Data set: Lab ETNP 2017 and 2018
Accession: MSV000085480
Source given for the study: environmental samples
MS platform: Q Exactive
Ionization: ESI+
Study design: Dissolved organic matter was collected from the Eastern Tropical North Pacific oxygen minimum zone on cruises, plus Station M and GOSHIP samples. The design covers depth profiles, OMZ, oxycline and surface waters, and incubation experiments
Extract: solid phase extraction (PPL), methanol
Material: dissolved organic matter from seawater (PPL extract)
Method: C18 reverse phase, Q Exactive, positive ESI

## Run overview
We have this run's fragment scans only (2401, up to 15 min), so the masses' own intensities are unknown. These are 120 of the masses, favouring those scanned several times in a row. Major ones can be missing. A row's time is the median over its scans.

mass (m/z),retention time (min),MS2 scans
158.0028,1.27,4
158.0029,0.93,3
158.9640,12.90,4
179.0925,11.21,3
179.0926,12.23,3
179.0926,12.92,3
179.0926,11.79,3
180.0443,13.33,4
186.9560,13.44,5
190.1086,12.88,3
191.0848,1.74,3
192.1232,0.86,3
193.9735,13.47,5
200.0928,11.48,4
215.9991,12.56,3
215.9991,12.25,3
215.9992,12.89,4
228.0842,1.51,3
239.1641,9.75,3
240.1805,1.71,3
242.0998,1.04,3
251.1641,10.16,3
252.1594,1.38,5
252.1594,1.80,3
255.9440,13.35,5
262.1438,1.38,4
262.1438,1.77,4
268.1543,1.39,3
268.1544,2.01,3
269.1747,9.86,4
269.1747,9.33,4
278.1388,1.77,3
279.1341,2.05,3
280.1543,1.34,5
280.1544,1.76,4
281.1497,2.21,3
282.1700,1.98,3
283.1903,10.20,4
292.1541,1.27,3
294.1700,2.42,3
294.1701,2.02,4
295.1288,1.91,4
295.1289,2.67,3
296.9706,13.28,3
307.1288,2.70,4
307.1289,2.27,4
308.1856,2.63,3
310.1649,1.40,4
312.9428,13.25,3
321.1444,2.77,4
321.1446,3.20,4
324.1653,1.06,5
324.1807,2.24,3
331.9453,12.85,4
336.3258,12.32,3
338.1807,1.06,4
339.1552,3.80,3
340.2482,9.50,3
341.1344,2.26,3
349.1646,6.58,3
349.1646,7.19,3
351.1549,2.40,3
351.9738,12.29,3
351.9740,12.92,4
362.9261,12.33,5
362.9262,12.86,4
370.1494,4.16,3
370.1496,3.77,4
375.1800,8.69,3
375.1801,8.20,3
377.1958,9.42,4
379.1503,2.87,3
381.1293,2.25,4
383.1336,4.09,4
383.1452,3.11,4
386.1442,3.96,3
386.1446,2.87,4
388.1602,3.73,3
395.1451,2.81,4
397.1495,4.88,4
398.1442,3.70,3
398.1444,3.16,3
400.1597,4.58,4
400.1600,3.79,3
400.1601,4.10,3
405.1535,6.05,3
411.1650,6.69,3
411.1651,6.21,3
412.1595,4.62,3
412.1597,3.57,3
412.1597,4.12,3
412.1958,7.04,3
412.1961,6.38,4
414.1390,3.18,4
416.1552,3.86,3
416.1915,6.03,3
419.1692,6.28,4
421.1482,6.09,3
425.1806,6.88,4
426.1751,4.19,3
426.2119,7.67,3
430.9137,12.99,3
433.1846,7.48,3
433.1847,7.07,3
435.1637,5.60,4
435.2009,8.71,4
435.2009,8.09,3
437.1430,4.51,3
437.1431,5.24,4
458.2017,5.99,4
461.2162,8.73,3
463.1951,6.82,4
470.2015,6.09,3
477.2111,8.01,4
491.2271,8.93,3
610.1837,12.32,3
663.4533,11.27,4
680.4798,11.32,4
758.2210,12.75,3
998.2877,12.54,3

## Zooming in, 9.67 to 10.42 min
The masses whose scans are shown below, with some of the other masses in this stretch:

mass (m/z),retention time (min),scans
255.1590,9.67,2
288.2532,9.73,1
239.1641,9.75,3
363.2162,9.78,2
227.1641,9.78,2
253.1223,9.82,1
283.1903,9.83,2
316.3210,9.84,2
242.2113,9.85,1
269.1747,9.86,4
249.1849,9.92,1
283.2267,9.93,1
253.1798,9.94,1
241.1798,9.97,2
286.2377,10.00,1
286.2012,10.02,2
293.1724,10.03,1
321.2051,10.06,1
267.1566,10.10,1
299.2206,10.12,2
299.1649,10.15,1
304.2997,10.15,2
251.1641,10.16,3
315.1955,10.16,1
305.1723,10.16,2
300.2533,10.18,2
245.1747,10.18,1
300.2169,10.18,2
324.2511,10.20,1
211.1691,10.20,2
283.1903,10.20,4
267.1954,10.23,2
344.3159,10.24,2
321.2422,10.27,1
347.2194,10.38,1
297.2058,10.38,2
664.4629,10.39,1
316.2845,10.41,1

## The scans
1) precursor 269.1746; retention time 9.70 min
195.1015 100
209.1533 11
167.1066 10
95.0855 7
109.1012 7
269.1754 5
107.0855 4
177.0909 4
Composition C15H25O4+; not identified further. Estimated probability 1.00.
Peak formulas, by exact mass: 269.1754 C15H25O4+ (precursor) | 209.1533 C13H21O2+ (loss of C2H4O2) | 195.1015 C11H15O3+ (loss of C4H10O) | 167.1066 C10H15O2+ | 109.1012 C8H13+ | 107.0855 C8H11+ | 95.0855 C7H11+

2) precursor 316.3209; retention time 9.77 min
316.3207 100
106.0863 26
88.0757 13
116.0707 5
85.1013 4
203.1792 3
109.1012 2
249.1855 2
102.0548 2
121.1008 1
Composition C19H42NO2+; not identified further. Estimated probability 1.00.
Peak formulas, by exact mass: 316.3207 C19H42NO2+ (precursor) | 121.1008 C9H13+ | 109.1012 C8H13+ | 85.1013 C6H13+

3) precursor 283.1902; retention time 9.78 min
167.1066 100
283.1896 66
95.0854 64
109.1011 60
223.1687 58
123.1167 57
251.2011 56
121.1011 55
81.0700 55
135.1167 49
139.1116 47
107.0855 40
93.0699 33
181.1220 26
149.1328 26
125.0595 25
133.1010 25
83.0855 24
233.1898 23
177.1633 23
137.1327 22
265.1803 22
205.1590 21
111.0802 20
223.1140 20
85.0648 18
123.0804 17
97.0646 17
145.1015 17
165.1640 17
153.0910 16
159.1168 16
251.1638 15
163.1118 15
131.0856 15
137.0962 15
Ion C16H27O4+, likely [M+H]+ of C16H26O4; structure open. Estimated probability 0.89.
Peak formulas, by exact mass: 283.1896 C16H27O4+ (precursor) | 265.1803 C16H25O3+ (loss of H2O) | 251.1638 C15H23O3+ (loss of CH4O) | 223.1687 C14H23O2+ (loss of C2H4O2) | 205.1590 C14H21O+ (loss of C2H6O3) | 181.1220 C11H17O2+ | 177.1633 C13H21+ | 167.1066 C10H15O2+ | 165.1640 C12H21+ | 163.1118 C11H15O+ | 153.0910 C9H13O2+ | 149.1328 C11H17+ | 145.1015 C11H13+ | 139.1116 C9H15O+ | 137.1327 C10H17+ | 137.0962 C9H13O+ | 135.1167 C10H15+ | 133.1010 C10H13+ | 131.0856 C10H11+ | 125.0595 C7H9O2+ | 123.1167 C9H15+ | 123.0804 C8H11O+ | 121.1011 C9H13+ | 111.0802 C7H11O+ | 109.1011 C8H13+ | 107.0855 C8H11+ | 97.0646 C6H9O+ | 95.0854 C7H11+ | 93.0699 C7H9+ | 85.0648 C5H9O+ | 83.0855 C6H11+ | 81.0700 C6H9+

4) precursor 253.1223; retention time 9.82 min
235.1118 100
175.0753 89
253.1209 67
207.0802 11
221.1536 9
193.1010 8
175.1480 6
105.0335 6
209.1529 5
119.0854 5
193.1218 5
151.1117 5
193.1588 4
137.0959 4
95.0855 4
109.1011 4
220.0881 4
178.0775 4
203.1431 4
Composition C17H17O2+; not identified further. Estimated probability 1.00.
Peak formulas, by exact mass: 253.1209 C17H17O2+ (precursor) | 235.1118 C17H15O+ (loss of H2O) | 207.0802 C15H11O+ (loss of C2H6O) | 193.1010 C15H13+ (loss of C2H4O2) | 175.0753 C11H11O2+ (loss of C6H6) | 137.0959 C9H13O+ | 119.0854 C9H11+ | 105.0335 C7H5O+ | 95.0855 C7H11+

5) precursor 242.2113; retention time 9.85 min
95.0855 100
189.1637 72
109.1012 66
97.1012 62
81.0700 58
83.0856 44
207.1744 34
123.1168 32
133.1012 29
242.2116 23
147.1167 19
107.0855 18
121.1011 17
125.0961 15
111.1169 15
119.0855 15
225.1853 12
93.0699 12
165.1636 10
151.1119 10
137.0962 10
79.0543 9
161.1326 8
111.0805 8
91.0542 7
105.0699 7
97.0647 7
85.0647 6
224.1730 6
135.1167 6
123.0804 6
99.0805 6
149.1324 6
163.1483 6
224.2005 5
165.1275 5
Composition C14H28NO2+; not identified further. Estimated probability 1.00.
Peak formulas, by exact mass: 242.2116 C14H28NO2+ (precursor) | 225.1853 C14H25O2+ (loss of NH3) | 224.2005 C14H26NO+ (loss of H2O) | 207.1744 C14H23O+ (loss of H2O + NH3) | 189.1637 C14H21+ (loss of 2 H2O + NH3) | 165.1636 C12H21+ (loss of C2H7NO2) | 165.1275 C11H17O+ | 163.1483 C12H19+ | 161.1326 C12H17+ | 149.1324 C11H17+ | 147.1167 C11H15+ | 133.1012 C10H13+ | 125.0961 C8H13O+ | 123.1168 C9H15+ | 123.0804 C8H11O+ | 121.1011 C9H13+ | 119.0855 C9H11+ | 111.1169 C8H15+ | 111.0805 C7H11O+ | 109.1012 C8H13+ | 107.0855 C8H11+ | 105.0699 C8H9+ | 99.0805 C6H11O+ | 97.1012 C7H13+ | 97.0647 C6H9O+ | 95.0855 C7H11+ | 93.0699 C7H9+ | 91.0542 C7H7+ | 85.0647 C5H9O+ | 83.0856 C6H11+ | 81.0700 C6H9+ | 79.0543 C6H7+

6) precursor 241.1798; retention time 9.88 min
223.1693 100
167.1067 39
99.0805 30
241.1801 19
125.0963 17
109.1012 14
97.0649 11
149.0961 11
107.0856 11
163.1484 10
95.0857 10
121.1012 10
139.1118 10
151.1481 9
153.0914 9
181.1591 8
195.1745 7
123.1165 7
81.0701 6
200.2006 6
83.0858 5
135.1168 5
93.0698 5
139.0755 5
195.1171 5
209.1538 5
Ion C14H25O3+, likely [M+H]+ of C14H24O3; structure open. Estimated probability 0.84.
Peak formulas, by exact mass: 241.1801 C14H25O3+ (precursor) | 223.1693 C14H23O2+ (loss of H2O) | 209.1538 C13H21O2+ (loss of CH4O) | 195.1745 C13H23O+ (loss of CH2O2) | 181.1591 C12H21O+ (loss of C2H4O2) | 167.1067 C10H15O2+ (loss of C4H10O) | 163.1484 C12H19+ (loss of C2H6O3) | 153.0914 C9H13O2+ (loss of C5H12O) | 151.1481 C11H19+ (loss of C3H6O3) | 139.1118 C9H15O+ | 139.0755 C8H11O2+ | 135.1168 C10H15+ | 125.0963 C8H13O+ | 123.1165 C9H15+ | 121.1012 C9H13+ | 109.1012 C8H13+ | 107.0856 C8H11+ | 99.0805 C6H11O+ | 97.0649 C6H9O+ | 95.0857 C7H11+ | 93.0698 C7H9+ | 83.0858 C6H11+ | 81.0701 C6H9+

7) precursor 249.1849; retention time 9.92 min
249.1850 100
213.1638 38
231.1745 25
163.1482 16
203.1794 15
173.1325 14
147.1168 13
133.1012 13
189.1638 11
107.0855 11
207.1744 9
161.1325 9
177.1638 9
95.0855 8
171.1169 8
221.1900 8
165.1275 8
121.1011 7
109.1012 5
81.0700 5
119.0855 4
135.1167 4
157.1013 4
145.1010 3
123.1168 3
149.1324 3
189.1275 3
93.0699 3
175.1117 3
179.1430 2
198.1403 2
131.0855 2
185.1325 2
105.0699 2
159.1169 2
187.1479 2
Composition C16H25O2+; not identified further. Estimated probability 1.00.
Peak formulas, by exact mass: 249.1850 C16H25O2+ (precursor) | 231.1745 C16H23O+ (loss of H2O) | 221.1900 C15H25O+ (loss of CO) | 213.1638 C16H21+ (loss of 2 H2O) | 207.1744 C14H23O+ (loss of C2H2O) | 203.1794 C15H23+ (loss of CH2O2) | 189.1638 C14H21+ (loss of C2H4O2) | 189.1275 C13H17O+ (loss of C3H8O) | 187.1479 C14H19+ (loss of C2H6O2) | 185.1325 C14H17+ | 179.1430 C12H19O+ (loss of C4H6O) | 177.1638 C13H21+ (loss of C3H4O2) | 175.1117 C12H15O+ (loss of C4H10O) | 173.1325 C13H17+ (loss of C3H8O2) | 171.1169 C13H15+ | 165.1275 C11H17O+ (loss of C5H8O) | 163.1482 C12H19+ (loss of C4H6O2) | 161.1325 C12H17+ (loss of C4H8O2) | 159.1169 C12H15+ (loss of C4H10O2) | 149.1324 C11H17+ | 147.1168 C11H15+ | 145.1010 C11H13+ | 135.1167 C10H15+ | 133.1012 C10H13+ | 131.0855 C10H11+ | 123.1168 C9H15+ | 121.1011 C9H13+ | 119.0855 C9H11+ | 109.1012 C8H13+ | 107.0855 C8H11+ | 105.0699 C8H9+ | 95.0855 C7H11+ | 93.0699 C7H9+ | 81.0700 C6H9+

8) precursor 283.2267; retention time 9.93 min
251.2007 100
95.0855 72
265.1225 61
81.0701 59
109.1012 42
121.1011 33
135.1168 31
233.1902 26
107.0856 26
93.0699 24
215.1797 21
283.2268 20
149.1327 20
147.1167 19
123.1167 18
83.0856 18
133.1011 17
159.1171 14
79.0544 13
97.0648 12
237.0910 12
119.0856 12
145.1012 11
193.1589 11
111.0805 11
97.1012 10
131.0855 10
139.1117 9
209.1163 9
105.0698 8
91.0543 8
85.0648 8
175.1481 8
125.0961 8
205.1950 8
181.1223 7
Composition C17H31O3+; not identified further. Estimated probability 0.91.
Peak formulas, by exact mass: 283.2268 C17H31O3+ (precursor) | 251.2007 C16H27O2+ (loss of CH4O) | 233.1902 C16H25O+ | 215.1797 C16H23+ | 205.1950 C15H25+ (loss of C2H6O3) | 193.1589 C13H21O+ (loss of C4H10O2) | 181.1223 C11H17O2+ | 149.1327 C11H17+ | 147.1167 C11H15+ | 145.1012 C11H13+ | 139.1117 C9H15O+ | 135.1168 C10H15+ | 133.1011 C10H13+ | 131.0855 C10H11+ | 125.0961 C8H13O+ | 123.1167 C9H15+ | 121.1011 C9H13+ | 119.0856 C9H11+ | 111.0805 C7H11O+ | 109.1012 C8H13+ | 107.0856 C8H11+ | 105.0698 C8H9+ | 97.1012 C7H13+ | 97.0648 C6H9O+ | 95.0855 C7H11+ | 93.0699 C7H9+ | 91.0543 C7H7+ | 85.0648 C5H9O+ | 83.0856 C6H11+ | 81.0701 C6H9+ | 79.0544 C6H7+

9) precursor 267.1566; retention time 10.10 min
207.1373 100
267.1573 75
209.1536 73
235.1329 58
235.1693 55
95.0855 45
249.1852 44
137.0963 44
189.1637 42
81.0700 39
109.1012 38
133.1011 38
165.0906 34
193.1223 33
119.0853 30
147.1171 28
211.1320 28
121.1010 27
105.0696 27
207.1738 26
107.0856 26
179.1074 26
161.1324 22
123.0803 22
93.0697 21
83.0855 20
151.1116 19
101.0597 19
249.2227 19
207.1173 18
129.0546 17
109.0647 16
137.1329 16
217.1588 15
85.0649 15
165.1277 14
Composition C13H24NaO4+; not identified further. This ion alone may not settle the call. Estimated probability 0.98.
Peak formulas, by exact mass: 267.1573 C13H24NaO4+ (precursor) | 211.1320 C12H19O3+ | 209.1536 C13H21O2+ | 207.1373 C13H19O2+ | 193.1223 C12H17O2+ | 179.1074 C11H15O2+ | 165.1277 C11H17O+ | 165.0906 C10H13O2+ | 161.1324 C12H17+ | 151.1116 C10H15O+ | 147.1171 C11H15+ | 137.1329 C10H17+ | 137.0963 C9H13O+ | 133.1011 C10H13+ | 129.0546 C6H9O3+ | 123.0803 C8H11O+ | 121.1010 C9H13+ | 119.0853 C9H11+ | 109.1012 C8H13+ | 109.0647 C7H9O+ | 107.0856 C8H11+ | 105.0696 C8H9+ | 101.0597 C5H9O2+ | 95.0855 C7H11+ | 93.0697 C7H9+ | 85.0649 C5H9O+ | 83.0855 C6H11+ | 81.0700 C6H9+

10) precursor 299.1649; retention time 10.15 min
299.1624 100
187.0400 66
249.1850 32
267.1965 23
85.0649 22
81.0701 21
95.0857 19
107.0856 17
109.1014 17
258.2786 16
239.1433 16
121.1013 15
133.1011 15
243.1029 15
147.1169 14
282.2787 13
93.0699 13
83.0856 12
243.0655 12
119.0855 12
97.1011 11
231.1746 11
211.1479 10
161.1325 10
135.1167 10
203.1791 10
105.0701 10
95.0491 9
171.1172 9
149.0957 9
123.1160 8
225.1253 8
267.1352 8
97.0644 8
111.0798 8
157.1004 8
Neutral losses: C4H8 to 243.1029, C2H4O2 to 239.1433. Low-mass fragments fit 171.1172 C13H15+, 161.1325 C12H17+, 149.0957 C10H13O+, 147.1169 C11H15+, 135.1167 C10H15+, 133.1011 C10H13+, 121.1013 C9H13+, 119.0855 C9H11+, 109.1014 C8H13+, 107.0856 C8H11+, 105.0701 C8H9+, 97.1011 C7H13+, 97.0644 C6H9O+, 95.0857 C7H11+, 95.0491 C6H7O+, 93.0699 C7H9+, 85.0649 C5H9O+, 83.0856 C6H11+, 81.0701 C6H9+. Formula: undetermined. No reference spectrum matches.

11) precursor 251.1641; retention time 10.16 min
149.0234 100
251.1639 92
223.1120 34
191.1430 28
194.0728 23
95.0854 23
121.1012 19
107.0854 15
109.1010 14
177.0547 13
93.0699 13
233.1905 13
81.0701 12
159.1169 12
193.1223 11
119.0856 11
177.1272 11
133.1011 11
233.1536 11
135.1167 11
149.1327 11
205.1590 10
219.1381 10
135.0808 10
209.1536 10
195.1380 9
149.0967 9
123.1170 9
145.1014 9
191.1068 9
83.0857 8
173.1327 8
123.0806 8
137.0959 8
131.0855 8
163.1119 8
Ion C15H23O3+, likely [M+H]+ of C15H22O3; structure open. Estimated probability 0.85.
Peak formulas, by exact mass: 251.1639 C15H23O3+ (precursor) | 233.1536 C15H21O2+ (loss of H2O) | 219.1381 C14H19O2+ (loss of CH4O) | 209.1536 C13H21O2+ (loss of C2H2O) | 205.1590 C14H21O+ (loss of CH2O2) | 195.1380 C12H19O2+ (loss of C3H4O) | 193.1223 C12H17O2+ (loss of C3H6O) | 191.1430 C13H19O+ (loss of C2H4O2) | 191.1068 C12H15O2+ (loss of C3H8O) | 177.1272 C12H17O+ (loss of C3H6O2) | 173.1327 C13H17+ (loss of C2H6O3) | 163.1119 C11H15O+ (loss of C4H8O2) | 159.1169 C12H15+ (loss of C3H8O3) | 149.1327 C11H17+ | 149.0967 C10H13O+ | 145.1014 C11H13+ | 137.0959 C9H13O+ | 135.1167 C10H15+ | 135.0808 C9H11O+ | 133.1011 C10H13+ | 131.0855 C10H11+ | 123.1170 C9H15+ | 123.0806 C8H11O+ | 121.1012 C9H13+ | 119.0856 C9H11+ | 109.1010 C8H13+ | 107.0854 C8H11+ | 95.0854 C7H11+ | 93.0699 C7H9+ | 83.0857 C6H11+ | 81.0701 C6H9+

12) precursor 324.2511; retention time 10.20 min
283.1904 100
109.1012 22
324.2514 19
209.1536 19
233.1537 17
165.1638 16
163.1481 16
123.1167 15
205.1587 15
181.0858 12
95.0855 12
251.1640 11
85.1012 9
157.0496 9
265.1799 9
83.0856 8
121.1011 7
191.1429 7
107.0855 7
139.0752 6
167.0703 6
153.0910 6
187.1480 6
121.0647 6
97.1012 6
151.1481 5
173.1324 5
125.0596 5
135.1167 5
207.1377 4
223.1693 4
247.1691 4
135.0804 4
Best ion formula, uncertain: C17H35NNaO3+. This ion alone may not settle the call. Some main peaks are unassigned, so the spectrum may be mixed.

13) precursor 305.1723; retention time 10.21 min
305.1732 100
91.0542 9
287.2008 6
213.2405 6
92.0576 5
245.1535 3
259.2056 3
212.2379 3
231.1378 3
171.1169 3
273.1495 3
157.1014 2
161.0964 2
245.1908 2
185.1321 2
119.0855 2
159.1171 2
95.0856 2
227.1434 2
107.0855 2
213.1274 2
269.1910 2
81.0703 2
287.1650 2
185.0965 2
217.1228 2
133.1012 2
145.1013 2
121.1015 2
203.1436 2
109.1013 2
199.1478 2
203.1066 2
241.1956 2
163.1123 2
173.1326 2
Composition C16H26NaO4+; not identified further. This ion alone may not settle the call. Estimated probability 0.96.
Peak formulas, by exact mass: 305.1732 C16H26NaO4+ (precursor) | 245.1535 C16H21O2+ | 231.1378 C15H19O2+ | 227.1434 C16H19O+ | 217.1228 C14H17O2+ | 213.1274 C15H17O+ | 203.1436 C14H19O+ | 203.1066 C13H15O2+ | 199.1478 C15H19+ | 185.1321 C14H17+ | 185.0965 C13H13O+ | 173.1326 C13H17+ | 171.1169 C13H15+ | 163.1123 C11H15O+ | 161.0964 C11H13O+ | 159.1171 C12H15+ | 157.1014 C12H13+ | 145.1013 C11H13+ | 133.1012 C10H13+ | 121.1015 C9H13+ | 119.0855 C9H11+ | 109.1013 C8H13+ | 107.0855 C8H11+ | 95.0856 C7H11+ | 91.0542 C7H7+ | 81.0703 C6H9+

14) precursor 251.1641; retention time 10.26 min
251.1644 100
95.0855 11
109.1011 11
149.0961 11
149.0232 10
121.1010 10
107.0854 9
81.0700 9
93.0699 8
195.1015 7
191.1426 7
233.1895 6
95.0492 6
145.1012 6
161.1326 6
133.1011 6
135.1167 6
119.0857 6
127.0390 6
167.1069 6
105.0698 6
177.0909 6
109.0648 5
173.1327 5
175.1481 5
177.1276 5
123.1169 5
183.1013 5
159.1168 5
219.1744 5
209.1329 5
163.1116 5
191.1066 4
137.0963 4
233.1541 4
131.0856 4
Composition C15H23O3+; not identified further. Estimated probability 1.00.
Peak formulas, by exact mass: 251.1644 C15H23O3+ (precursor) | 233.1541 C15H21O2+ (loss of H2O) | 195.1015 C11H15O3+ (loss of C4H8) | 191.1426 C13H19O+ (loss of C2H4O2) | 191.1066 C12H15O2+ (loss of C3H8O) | 183.1013 C10H15O3+ (loss of C5H8) | 177.1276 C12H17O+ (loss of C3H6O2) | 177.0909 C11H13O2+ (loss of C4H10O) | 175.1481 C13H19+ (loss of C2H4O3) | 173.1327 C13H17+ (loss of C2H6O3) | 167.1069 C10H15O2+ (loss of C5H8O) | 163.1116 C11H15O+ (loss of C4H8O2) | 161.1326 C12H17+ (loss of C3H6O3) | 159.1168 C12H15+ (loss of C3H8O3) | 149.0961 C10H13O+ | 145.1012 C11H13+ | 137.0963 C9H13O+ | 135.1167 C10H15+ | 133.1011 C10H13+ | 131.0856 C10H11+ | 127.0390 C6H7O3+ | 123.1169 C9H15+ | 121.1010 C9H13+ | 119.0857 C9H11+ | 109.1011 C8H13+ | 109.0648 C7H9O+ | 107.0854 C8H11+ | 105.0698 C8H9+ | 95.0855 C7H11+ | 95.0492 C6H7O+ | 93.0699 C7H9+ | 81.0700 C6H9+

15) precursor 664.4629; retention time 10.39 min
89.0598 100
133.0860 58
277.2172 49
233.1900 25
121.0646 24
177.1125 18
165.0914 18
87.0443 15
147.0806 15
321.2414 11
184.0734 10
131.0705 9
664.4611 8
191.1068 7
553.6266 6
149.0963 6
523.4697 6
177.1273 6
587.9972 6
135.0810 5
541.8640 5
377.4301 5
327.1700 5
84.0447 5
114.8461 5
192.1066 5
Ion C34H66NO11+, likely [M+NH4]+ of C34H62O11; structure open. Estimated probability 0.95.
Peak formulas, by exact mass: 664.4611 C34H66NO11+ (precursor) | 277.2172 C18H29O2+ | 233.1900 C16H25O+ | 191.1068 C12H15O2+ | 177.1273 C12H17O+ | 177.1125 C8H17O4+ | 165.0914 C10H13O2+ | 149.0963 C10H13O+ | 147.0806 C10H11O+ | 135.0810 C9H11O+ | 133.0860 C6H13O3+ | 131.0705 C6H11O3+ | 121.0646 C8H9O+ | 89.0598 C4H9O2+ | 87.0443 C4H7O2+
Candidates for C34H62O11 [M+NH4]+, with the chance of each: Oxtoxynol-10, CC(C)(C)CC(C)(C)c1ccc(OCCOCCOCCOCCOCCOCCOCCOCCOCCOCCO)cc1: 0.48 | CCCCCCCCc1ccc(OCCOCCOCCOCCOCCOCCOCCOCCOCCOCCO)cc1: 0.10 | other: 0.42

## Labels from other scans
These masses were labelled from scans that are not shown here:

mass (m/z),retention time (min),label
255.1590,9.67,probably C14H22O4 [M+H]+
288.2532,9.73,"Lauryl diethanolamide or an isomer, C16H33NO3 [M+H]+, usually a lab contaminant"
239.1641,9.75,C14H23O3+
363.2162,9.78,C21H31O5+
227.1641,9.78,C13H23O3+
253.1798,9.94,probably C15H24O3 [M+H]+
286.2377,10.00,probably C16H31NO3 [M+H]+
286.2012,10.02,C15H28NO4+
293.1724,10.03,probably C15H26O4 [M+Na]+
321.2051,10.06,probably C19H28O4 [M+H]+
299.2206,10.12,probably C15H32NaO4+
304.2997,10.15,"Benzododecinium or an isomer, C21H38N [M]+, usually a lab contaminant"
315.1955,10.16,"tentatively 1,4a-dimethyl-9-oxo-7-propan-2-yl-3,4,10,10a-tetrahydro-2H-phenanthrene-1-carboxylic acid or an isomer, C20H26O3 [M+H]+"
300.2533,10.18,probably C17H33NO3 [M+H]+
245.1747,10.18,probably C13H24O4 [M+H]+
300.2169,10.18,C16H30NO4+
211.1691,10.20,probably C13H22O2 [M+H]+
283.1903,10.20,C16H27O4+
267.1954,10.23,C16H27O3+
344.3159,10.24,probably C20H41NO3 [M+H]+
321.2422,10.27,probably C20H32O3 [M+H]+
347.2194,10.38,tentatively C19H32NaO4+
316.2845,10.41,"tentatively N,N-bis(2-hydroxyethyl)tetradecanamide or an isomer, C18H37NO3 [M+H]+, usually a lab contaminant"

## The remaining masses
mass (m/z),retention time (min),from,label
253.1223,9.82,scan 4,C17H17O2+
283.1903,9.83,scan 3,probably C16H26O4 [M+H]+
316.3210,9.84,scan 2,C19H42NO2+
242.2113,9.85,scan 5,C14H28NO2+
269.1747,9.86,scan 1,C15H25O4+
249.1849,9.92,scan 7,C16H25O2+
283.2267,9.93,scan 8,C17H31O3+
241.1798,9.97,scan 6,probably C14H24O3 [M+H]+
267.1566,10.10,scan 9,probably C13H24NaO4+
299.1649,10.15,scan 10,unlabelled
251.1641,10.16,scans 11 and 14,probably C15H22O3 [M+H]+
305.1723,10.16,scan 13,probably C16H26NaO4+
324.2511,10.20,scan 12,tentatively C17H35NNaO3+ (the spectrum may be mixed)
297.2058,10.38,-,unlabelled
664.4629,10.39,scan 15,"probably C34H62O11 [M+NH4]+, in a PEG-type series, so probably a contaminant"